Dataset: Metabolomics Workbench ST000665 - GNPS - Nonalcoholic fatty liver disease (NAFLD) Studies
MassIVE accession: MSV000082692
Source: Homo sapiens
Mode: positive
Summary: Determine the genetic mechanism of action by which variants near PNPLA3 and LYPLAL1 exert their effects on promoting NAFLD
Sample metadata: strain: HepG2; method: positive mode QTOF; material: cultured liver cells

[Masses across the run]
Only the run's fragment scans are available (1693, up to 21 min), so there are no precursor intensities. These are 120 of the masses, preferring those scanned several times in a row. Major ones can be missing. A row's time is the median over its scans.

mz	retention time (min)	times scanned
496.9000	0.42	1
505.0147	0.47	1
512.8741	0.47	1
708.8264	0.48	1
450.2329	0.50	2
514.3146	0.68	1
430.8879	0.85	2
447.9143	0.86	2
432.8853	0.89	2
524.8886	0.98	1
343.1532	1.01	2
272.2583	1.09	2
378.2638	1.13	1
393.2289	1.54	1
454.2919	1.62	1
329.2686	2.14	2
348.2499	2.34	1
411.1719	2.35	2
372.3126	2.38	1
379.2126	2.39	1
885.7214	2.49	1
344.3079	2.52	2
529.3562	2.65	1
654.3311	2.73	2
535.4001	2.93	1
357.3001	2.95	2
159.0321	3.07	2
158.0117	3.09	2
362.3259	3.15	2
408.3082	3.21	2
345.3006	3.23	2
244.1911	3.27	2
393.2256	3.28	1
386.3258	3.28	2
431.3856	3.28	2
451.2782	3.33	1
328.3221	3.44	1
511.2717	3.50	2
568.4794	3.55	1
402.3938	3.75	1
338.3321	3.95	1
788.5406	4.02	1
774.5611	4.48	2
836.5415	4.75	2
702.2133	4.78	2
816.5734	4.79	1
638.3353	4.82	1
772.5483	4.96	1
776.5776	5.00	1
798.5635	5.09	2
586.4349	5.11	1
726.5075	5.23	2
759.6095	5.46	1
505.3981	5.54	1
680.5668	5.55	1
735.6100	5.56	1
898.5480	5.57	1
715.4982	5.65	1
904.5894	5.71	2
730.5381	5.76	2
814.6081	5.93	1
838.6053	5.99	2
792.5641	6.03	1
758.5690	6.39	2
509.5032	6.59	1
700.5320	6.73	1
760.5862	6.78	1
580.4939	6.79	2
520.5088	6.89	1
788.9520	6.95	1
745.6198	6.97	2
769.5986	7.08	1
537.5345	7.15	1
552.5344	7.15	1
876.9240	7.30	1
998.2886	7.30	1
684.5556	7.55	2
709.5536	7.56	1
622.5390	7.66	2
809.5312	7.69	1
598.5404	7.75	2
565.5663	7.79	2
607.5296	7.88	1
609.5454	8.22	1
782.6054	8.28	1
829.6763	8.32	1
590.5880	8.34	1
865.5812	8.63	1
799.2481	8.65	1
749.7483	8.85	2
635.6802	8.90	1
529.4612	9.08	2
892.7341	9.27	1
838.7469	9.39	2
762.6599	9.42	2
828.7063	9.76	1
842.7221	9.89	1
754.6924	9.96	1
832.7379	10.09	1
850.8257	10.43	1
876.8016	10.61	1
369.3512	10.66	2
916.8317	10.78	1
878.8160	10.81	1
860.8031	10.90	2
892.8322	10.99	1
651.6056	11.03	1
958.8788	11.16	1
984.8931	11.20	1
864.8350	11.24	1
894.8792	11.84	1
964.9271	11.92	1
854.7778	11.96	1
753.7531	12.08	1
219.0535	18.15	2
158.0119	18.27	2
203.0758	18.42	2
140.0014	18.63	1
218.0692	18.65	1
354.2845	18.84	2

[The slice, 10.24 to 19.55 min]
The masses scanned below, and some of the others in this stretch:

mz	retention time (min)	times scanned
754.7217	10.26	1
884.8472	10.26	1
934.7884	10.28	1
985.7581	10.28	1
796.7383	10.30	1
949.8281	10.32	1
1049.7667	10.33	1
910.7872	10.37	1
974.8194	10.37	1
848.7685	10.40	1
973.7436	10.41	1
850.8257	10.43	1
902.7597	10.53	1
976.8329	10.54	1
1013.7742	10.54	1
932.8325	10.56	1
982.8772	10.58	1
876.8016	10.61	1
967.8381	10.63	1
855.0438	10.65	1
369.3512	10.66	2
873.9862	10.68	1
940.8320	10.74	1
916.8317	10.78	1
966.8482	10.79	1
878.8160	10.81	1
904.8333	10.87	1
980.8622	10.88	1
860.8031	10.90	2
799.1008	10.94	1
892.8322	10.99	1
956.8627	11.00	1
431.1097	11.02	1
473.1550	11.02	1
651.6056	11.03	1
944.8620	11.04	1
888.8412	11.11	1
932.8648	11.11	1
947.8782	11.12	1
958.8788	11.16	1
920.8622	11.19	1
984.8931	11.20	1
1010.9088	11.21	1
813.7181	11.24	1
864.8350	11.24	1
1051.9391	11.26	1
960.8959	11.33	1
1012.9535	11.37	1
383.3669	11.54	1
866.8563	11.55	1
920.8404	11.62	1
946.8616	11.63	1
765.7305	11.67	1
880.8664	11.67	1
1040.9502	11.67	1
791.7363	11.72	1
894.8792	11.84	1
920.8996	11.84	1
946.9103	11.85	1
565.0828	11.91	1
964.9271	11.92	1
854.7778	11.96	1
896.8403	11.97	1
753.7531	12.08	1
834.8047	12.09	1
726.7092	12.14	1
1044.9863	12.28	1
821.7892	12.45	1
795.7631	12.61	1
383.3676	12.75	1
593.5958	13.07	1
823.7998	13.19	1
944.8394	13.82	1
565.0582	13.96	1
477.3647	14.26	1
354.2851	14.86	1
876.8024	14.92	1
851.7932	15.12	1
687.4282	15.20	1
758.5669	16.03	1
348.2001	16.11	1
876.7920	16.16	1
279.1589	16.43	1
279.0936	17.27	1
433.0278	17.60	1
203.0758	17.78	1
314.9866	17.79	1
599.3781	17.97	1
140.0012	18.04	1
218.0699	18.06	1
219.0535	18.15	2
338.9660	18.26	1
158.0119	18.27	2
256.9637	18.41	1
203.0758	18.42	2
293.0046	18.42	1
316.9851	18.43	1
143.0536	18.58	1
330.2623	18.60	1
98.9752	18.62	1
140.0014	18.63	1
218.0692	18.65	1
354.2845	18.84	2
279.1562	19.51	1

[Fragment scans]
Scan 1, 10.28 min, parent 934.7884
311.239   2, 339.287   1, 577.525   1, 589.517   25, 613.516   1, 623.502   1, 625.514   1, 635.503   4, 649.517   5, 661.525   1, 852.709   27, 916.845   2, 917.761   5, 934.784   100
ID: Ion formula C60H104NO6+; adduct and structure open. Estimated probability 0.99. Class: Glycerolipids.
Fragment ions:
- 934.784: C60H104NO6+ (precursor)
- 917.761: C60H101O6+ loss of NH3
- 852.709: C54H94NO6+ loss of C6H10
- 649.517: C43H69O4+
- 635.503: C42H67O4+
- 623.502: C41H67O4+
- 613.516: C40H69O4+
- 589.517: C38H69O4+
- 311.239: C22H31O+

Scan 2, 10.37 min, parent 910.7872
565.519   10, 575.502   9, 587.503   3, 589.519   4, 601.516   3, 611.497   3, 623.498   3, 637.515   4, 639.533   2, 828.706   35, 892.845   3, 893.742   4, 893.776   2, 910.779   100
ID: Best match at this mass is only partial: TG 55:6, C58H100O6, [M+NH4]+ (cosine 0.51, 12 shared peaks). No confident formula.

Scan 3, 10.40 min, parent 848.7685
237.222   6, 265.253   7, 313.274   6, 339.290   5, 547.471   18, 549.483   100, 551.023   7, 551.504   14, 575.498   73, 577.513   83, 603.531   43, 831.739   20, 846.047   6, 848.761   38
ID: Lipid: TG 50:2 (C53H98O6, [M+NH4]+).
Fragment ions:
- 551.504: C35H67O4+
- 547.471: C35H63O4+
- 339.290: C21H39O3+
- 313.274: C19H37O3+
- 265.253: C18H33O+
- 237.222: C16H29O+

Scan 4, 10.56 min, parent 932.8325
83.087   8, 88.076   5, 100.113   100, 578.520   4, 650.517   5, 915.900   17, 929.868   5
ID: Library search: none. No confident formula. Low-mass fragments fit 100.113 C6H14N+, 88.076 C4H10NO+, 83.087 C6H11+.

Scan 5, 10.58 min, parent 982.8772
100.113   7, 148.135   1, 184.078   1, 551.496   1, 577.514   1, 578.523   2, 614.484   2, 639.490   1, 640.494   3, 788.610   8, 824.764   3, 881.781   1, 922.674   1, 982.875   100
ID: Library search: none. No confident formula. Low-mass fragments fit 100.113 C6H14N+.

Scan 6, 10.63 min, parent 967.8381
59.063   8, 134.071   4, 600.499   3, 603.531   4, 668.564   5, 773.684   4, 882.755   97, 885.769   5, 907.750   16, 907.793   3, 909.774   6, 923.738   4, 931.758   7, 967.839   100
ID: Tentative composition C61H111N2O6+. This ion alone may not settle the call. Estimated probability 0.78.
Fragment ions:
- 967.839: C61H111N2O6+ (precursor)
- 882.755: C56H100NO6+ loss of C5H11N
- 668.564: C43H74NO4+

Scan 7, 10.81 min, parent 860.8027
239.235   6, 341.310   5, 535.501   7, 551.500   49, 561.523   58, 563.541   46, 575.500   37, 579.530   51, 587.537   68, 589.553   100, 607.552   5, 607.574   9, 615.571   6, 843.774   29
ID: Tentative composition C55H106NO5+.
Fragment ions:
- 615.571: C41H75O3+
- 589.553: C39H73O3+
- 587.537: C39H71O3+
- 563.541: C37H71O3+
- 561.523: C37H69O3+

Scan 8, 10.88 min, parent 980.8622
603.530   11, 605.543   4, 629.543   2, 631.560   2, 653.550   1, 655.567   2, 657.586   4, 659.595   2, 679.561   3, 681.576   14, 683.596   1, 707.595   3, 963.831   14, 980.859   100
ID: Ion formula C63H114NO6+; adduct and structure open.

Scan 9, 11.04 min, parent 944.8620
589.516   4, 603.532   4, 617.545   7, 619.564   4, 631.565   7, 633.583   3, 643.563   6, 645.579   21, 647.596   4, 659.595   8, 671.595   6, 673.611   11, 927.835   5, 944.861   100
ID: Level 3: TG 57:3 | C60H110O6 | [M+NH4]+.
Fragment ions:
- 944.861: C60H114NO6+ (precursor)
- 927.835: C60H111O6+ loss of NH3
- 673.611: C44H81O4+
- 671.595: C44H79O4+
- 659.595: C43H79O4+
- 647.596: C42H79O4+
- 645.579: C42H77O4+
- 643.563: C42H75O4+
- 633.583: C41H77O4+
- 631.565: C41H75O4+
- 619.564: C40H75O4+
- 603.532: C39H71O4+
- 589.516: C38H69O4+

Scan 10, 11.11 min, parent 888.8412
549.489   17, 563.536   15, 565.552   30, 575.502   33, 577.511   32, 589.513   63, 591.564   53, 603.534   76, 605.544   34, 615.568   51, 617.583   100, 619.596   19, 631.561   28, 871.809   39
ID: Tentative composition C57H110NO5+. This scan alone may not settle the call.

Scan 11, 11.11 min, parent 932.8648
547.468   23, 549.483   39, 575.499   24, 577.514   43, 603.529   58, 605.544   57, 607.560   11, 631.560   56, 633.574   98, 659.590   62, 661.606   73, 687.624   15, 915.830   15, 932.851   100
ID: Ion formula C59H114NO6+; adduct and structure open. This scan alone may not settle the call.

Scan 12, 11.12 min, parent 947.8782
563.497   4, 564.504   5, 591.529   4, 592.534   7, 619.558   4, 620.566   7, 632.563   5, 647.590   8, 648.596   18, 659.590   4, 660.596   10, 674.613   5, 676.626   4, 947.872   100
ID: Tentative composition C59H115N2O6+. This ion alone may not settle the call. Estimated probability 0.65.
Fragment ions:
- 947.872: C59H115N2O6+ (precursor)
- 676.626: C43H82NO4+
- 674.613: C43H80NO4+
- 660.596: C42H78NO4+
- 659.590: C42H77NO4+•
- 648.596: C41H78NO4+
- 647.590: C41H77NO4+•
- 632.563: C40H74NO4+
- 620.566: C39H74NO4+
- 619.558: C39H73NO4+•
- 592.534: C37H70NO4+
- 591.529: C33H71N2O6+
- 563.497: C31H67N2O6+

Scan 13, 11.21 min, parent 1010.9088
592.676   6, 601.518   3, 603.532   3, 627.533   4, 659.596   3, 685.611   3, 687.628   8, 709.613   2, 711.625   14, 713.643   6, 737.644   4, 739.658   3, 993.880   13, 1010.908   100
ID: Tentative composition C65H120NO6+. Estimated probability 0.80.
Fragment ions:
- 1010.908: C65H120NO6+ (precursor)
- 993.880: C65H117O6+ loss of NH3
- 739.658: C49H87O4+
- 737.644: C49H85O4+
- 713.643: C47H85O4+
- 711.625: C47H83O4+
- 709.613: C47H81O4+
- 687.628: C45H83O4+
- 685.611: C45H81O4+
- 659.596: C43H79O4+
- 627.533: C41H71O4+
- 603.532: C39H71O4+
- 601.518: C39H69O4+
- 592.676: C41H86N+

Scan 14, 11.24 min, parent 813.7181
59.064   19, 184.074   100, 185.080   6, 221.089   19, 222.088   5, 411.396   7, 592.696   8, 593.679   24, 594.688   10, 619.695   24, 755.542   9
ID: A weak lead: SM 43:0;O2, C48H99N2O6P, [M+H-H2O]+. Estimated probability 0.59.
Fragment ions:
- 411.396: C25H51N2O2+
- 222.088: C8H17NO4P+
- 184.074: C5H15NO4P+

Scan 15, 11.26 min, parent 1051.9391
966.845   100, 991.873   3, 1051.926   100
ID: Tentative composition C67H123N2O6+. This ion alone may not settle the call. Estimated probability 0.78.
Fragment ions:
- 966.845: C62H112NO6+ loss of C5H11N

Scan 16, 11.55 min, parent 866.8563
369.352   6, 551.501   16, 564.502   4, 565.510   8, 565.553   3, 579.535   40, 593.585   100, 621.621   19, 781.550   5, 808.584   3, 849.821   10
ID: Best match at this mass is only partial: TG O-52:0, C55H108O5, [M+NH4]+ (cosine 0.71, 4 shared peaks). No confident formula.

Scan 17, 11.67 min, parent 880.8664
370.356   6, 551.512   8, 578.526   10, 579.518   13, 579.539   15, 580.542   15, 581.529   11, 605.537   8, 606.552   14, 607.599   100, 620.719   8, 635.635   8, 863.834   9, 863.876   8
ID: Tentative composition C56H114NO5+.

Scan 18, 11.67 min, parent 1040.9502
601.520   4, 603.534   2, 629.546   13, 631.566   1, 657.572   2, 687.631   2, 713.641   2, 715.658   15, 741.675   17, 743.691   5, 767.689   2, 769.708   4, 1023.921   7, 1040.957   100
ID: C67H126NO6+; most likely C67H122O6 as [M+NH4]+. No structure assigned. Estimated probability 0.72.
Fragment ions:
- 1040.957: C67H126NO6+ (precursor)
- 769.708: C51H93O4+
- 767.689: C51H91O4+
- 743.691: C49H91O4+
- 741.675: C49H89O4+
- 715.658: C47H87O4+
- 713.641: C47H85O4+
- 687.631: C45H83O4+
- 631.566: C41H75O4+
- 603.534: C39H71O4+
- 601.520: C39H69O4+

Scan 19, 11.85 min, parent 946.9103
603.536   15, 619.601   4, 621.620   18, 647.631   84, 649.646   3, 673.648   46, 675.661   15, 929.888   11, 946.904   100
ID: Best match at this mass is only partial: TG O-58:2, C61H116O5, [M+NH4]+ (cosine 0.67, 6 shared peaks). No confident formula. Losses from the precursor: NH3 to 929.888.

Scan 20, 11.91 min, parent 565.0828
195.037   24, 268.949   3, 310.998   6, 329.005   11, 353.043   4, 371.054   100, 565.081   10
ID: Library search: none. Candidate ion formulas, none certain: C16H27N2O16P2+, score 0.35; C27H22N2O8PS+, score 0.13.

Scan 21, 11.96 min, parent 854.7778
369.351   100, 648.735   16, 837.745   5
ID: A weak lead: CE 32:6, C59H96O2, [M+NH4]+. Estimated probability 0.59.
Fragment ions:
- 837.745: C59H97O2+ loss of NH3
- 369.351: C27H45+

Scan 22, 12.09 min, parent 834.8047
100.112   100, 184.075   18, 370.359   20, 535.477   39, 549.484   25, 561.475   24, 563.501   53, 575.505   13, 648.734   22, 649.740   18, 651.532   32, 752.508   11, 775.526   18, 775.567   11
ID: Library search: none. No confident formula. Low-mass fragments fit 100.112 C6H14N+.

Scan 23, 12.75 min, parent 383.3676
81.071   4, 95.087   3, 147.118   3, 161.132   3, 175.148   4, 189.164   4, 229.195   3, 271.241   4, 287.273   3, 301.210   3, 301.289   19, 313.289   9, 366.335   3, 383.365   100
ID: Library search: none. No confident formula. Low-mass fragments fit 161.132 C12H17+, 147.118 C11H15+, 95.087 C7H11+, 81.071 C6H9+.

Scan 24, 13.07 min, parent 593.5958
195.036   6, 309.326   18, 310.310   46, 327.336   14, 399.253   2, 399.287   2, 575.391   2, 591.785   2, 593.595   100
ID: Likely CCCCCCCCCCCCCCCCCC(=O)NCCNC(=O)CCCCCCCCCCCCCCCCC or a close isomer (C38H76N2O2, [M+H]+). Estimated probability 0.73.
Fragment ions:
- 593.595: C38H77N2O2+ (precursor)
- 327.336: C20H43N2O+
- 310.310: C20H40NO+
- 309.326: C20H41N2+

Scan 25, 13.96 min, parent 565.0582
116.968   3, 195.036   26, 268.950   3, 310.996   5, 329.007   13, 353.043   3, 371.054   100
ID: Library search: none. Candidate ion formulas, none certain: C20H22O17P+, score 0.15.

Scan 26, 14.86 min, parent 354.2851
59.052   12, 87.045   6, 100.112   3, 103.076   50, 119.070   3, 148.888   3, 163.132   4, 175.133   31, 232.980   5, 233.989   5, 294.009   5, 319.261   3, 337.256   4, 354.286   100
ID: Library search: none. No confident formula. Low-mass fragments fit 163.132 C8H19O3+, 119.070 C5H11O3+, 100.112 C6H14N+.

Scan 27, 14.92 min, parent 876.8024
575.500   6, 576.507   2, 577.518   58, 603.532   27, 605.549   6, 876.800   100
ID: [M+NH4]+ of TG 52:2, C55H102O6 (rule-based lipid annotation). Sum composition; the individual chains are not resolved.
Fragment ions:
- 876.800: C55H106NO6+ (precursor)
- 605.549: C39H73O4+
- 603.532: C39H71O4+
- 577.518: C37H69O4+

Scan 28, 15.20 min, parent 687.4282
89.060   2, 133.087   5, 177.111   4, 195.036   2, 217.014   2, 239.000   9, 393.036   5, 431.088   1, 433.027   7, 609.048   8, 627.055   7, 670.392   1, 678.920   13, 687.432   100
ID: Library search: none. No confident formula. Low-mass fragments fit 133.087 C6H13O3+, 89.060 C4H9O2+. Commonly read as 133.087 (polyethylene glycol unit), 89.060 (polyethylene glycol unit), though other structures fit.

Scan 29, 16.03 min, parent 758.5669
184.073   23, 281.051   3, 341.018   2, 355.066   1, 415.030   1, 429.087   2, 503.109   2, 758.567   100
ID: PC 34:2, C42H80NO8P, [M+H]+; phosphatidylcholine by its class-specific fragments.
Fragment ions:
- 758.567: C42H81NO8P+ (precursor)
- 184.073: C5H15NO4P+

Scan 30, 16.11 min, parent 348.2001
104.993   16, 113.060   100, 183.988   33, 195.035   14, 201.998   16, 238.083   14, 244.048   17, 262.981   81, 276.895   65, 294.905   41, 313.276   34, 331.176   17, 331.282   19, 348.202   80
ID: Tentatively Tetraethylene glycol dimethacrylate, C=C(C)C(=O)OCCOCCOCCOCCOC(=O)C(=C)C or a related isomer (C16H26O7, [M+NH4]+). Some main peaks are unassigned, so the spectrum may be mixed.

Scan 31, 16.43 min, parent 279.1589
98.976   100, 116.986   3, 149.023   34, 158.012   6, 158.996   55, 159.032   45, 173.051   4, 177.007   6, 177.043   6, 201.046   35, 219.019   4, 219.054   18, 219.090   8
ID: Reads as calcium adduct ion (CaC10H27N2O4+). Estimated probability 0.73.

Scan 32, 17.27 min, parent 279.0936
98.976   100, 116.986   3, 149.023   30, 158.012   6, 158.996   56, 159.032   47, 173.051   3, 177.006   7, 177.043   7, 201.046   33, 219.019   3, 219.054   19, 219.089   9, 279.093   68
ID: Ion formula C18H16OP+; adduct and structure open. Some main peaks are unassigned, so the spectrum may be mixed.

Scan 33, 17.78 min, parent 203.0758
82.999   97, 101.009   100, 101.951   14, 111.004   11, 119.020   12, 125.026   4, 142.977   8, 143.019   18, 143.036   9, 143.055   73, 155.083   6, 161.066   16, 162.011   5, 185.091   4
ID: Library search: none. No confident formula. Losses from the precursor: C2H2O to 161.066, C2H4O2 to 143.055.

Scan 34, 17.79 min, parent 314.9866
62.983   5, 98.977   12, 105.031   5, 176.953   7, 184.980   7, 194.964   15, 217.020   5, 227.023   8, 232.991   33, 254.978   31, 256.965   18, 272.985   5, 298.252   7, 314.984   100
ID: Likely inorganic or metal-containing ion. Estimated probability 0.80.

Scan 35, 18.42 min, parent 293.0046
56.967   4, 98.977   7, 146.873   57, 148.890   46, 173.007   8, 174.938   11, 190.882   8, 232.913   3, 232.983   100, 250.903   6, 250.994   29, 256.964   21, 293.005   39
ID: Likely inorganic or metal-containing ion. Estimated probability 0.80.

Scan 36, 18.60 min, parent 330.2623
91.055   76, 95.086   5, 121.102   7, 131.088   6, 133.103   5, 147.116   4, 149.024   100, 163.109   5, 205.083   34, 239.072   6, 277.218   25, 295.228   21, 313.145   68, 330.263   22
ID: Ion formula C18H36NO4+; adduct and structure open.

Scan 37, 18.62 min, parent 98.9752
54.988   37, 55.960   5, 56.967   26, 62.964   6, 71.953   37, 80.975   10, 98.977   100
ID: Likely inorganic or metal-containing ion. Estimated probability 0.80.

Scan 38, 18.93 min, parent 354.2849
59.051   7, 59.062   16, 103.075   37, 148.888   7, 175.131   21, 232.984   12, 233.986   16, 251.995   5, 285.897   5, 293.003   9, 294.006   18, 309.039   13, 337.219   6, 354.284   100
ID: C17H40NO6+; most likely C17H36O6 as [M+NH4]+. No structure assigned.

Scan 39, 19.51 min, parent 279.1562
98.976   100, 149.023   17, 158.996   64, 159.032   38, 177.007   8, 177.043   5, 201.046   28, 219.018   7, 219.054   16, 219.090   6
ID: Reads as calcium adduct ion (CaC10H27N2O4+). Estimated probability 0.73.

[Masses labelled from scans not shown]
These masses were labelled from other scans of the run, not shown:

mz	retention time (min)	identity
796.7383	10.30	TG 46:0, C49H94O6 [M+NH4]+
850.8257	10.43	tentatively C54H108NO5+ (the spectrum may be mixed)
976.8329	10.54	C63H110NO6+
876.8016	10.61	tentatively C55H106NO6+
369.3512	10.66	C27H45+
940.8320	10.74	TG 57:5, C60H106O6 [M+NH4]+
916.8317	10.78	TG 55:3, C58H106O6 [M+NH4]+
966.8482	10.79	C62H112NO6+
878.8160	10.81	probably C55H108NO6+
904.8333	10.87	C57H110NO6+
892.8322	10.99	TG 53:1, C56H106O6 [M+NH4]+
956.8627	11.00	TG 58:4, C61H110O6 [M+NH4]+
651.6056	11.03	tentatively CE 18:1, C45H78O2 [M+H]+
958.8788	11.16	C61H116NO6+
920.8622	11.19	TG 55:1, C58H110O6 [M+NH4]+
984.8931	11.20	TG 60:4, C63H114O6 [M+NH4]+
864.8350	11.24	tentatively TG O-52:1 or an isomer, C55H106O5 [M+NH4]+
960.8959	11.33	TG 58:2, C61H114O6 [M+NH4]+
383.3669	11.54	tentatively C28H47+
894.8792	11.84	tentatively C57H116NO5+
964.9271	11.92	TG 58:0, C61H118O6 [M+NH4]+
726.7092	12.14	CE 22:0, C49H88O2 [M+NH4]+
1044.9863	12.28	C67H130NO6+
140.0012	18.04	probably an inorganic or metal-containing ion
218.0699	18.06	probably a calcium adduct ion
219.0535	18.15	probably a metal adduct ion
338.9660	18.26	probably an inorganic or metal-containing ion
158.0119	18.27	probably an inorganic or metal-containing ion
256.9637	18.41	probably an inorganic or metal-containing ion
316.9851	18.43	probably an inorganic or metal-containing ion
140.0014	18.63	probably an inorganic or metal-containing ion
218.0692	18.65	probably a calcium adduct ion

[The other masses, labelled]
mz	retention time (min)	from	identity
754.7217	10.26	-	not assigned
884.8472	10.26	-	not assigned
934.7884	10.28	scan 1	C60H104NO6+
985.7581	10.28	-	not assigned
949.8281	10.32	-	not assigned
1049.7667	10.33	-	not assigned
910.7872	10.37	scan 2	not assigned
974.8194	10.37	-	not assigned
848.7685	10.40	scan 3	TG 50:2, C53H98O6 [M+NH4]+
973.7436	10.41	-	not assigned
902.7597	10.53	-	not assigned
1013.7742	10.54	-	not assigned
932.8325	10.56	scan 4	not assigned
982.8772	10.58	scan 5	not assigned
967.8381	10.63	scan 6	tentatively C61H111N2O6+
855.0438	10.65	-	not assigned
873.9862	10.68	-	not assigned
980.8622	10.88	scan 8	probably C63H114NO6+
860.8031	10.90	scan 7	tentatively C55H106NO5+
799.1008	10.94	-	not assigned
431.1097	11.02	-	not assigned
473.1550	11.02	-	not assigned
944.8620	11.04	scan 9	TG 57:3, C60H110O6 [M+NH4]+
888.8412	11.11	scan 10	tentatively C57H110NO5+
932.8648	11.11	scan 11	probably C59H114NO6+
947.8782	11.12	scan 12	tentatively C59H115N2O6+
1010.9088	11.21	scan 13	tentatively C65H120NO6+
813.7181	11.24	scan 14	tentatively SM 43:0;O2, C48H99N2O6P [M+H-H2O]+
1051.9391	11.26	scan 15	tentatively C67H123N2O6+
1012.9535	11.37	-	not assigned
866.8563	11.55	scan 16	not assigned
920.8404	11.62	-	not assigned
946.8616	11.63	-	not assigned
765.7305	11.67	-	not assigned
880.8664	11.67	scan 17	tentatively C56H114NO5+
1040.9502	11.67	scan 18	probably C67H122O6 [M+NH4]+
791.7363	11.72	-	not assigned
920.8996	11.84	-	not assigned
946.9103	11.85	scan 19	not assigned
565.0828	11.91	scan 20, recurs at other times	not assigned (perhaps background, or a peak's tail)
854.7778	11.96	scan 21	tentatively CE 32:6, C59H96O2 [M+NH4]+
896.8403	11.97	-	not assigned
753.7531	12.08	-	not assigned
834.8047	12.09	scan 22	not assigned
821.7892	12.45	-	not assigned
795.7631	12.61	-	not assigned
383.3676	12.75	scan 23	not assigned
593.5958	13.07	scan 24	likely CCCCCCCCCCCCCCCCCC(=O)NCCNC(=O)CCCCCCCCCCCCCCCCC or an isomer, C38H76N2O2 [M+H]+, usually a lab contaminant
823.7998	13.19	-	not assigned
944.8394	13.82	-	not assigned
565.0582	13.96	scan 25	not assigned
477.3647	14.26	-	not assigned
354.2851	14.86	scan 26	not assigned
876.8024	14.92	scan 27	TG 52:2, C55H102O6 [M+NH4]+
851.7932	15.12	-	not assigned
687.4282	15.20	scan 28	not assigned
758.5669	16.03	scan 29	PC 34:2, C42H80NO8P [M+H]+
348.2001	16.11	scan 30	tentatively Tetraethylene glycol dimethacrylate or an isomer, C16H26O7 [M+NH4]+ (the spectrum may be mixed), usually a lab contaminant
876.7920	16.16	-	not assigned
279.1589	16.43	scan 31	probably a calcium adduct ion
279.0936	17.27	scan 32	probably C18H16OP+ (the spectrum may be mixed)
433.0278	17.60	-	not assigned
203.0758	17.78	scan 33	not assigned
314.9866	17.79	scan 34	probably an inorganic or metal-containing ion
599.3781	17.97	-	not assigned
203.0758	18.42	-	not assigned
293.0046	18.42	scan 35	probably an inorganic or metal-containing ion
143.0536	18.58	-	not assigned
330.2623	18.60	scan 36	probably C18H36NO4+
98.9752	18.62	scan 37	probably an inorganic or metal-containing ion
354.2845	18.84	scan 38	probably C17H36O6 [M+NH4]+
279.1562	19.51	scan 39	probably a calcium adduct ion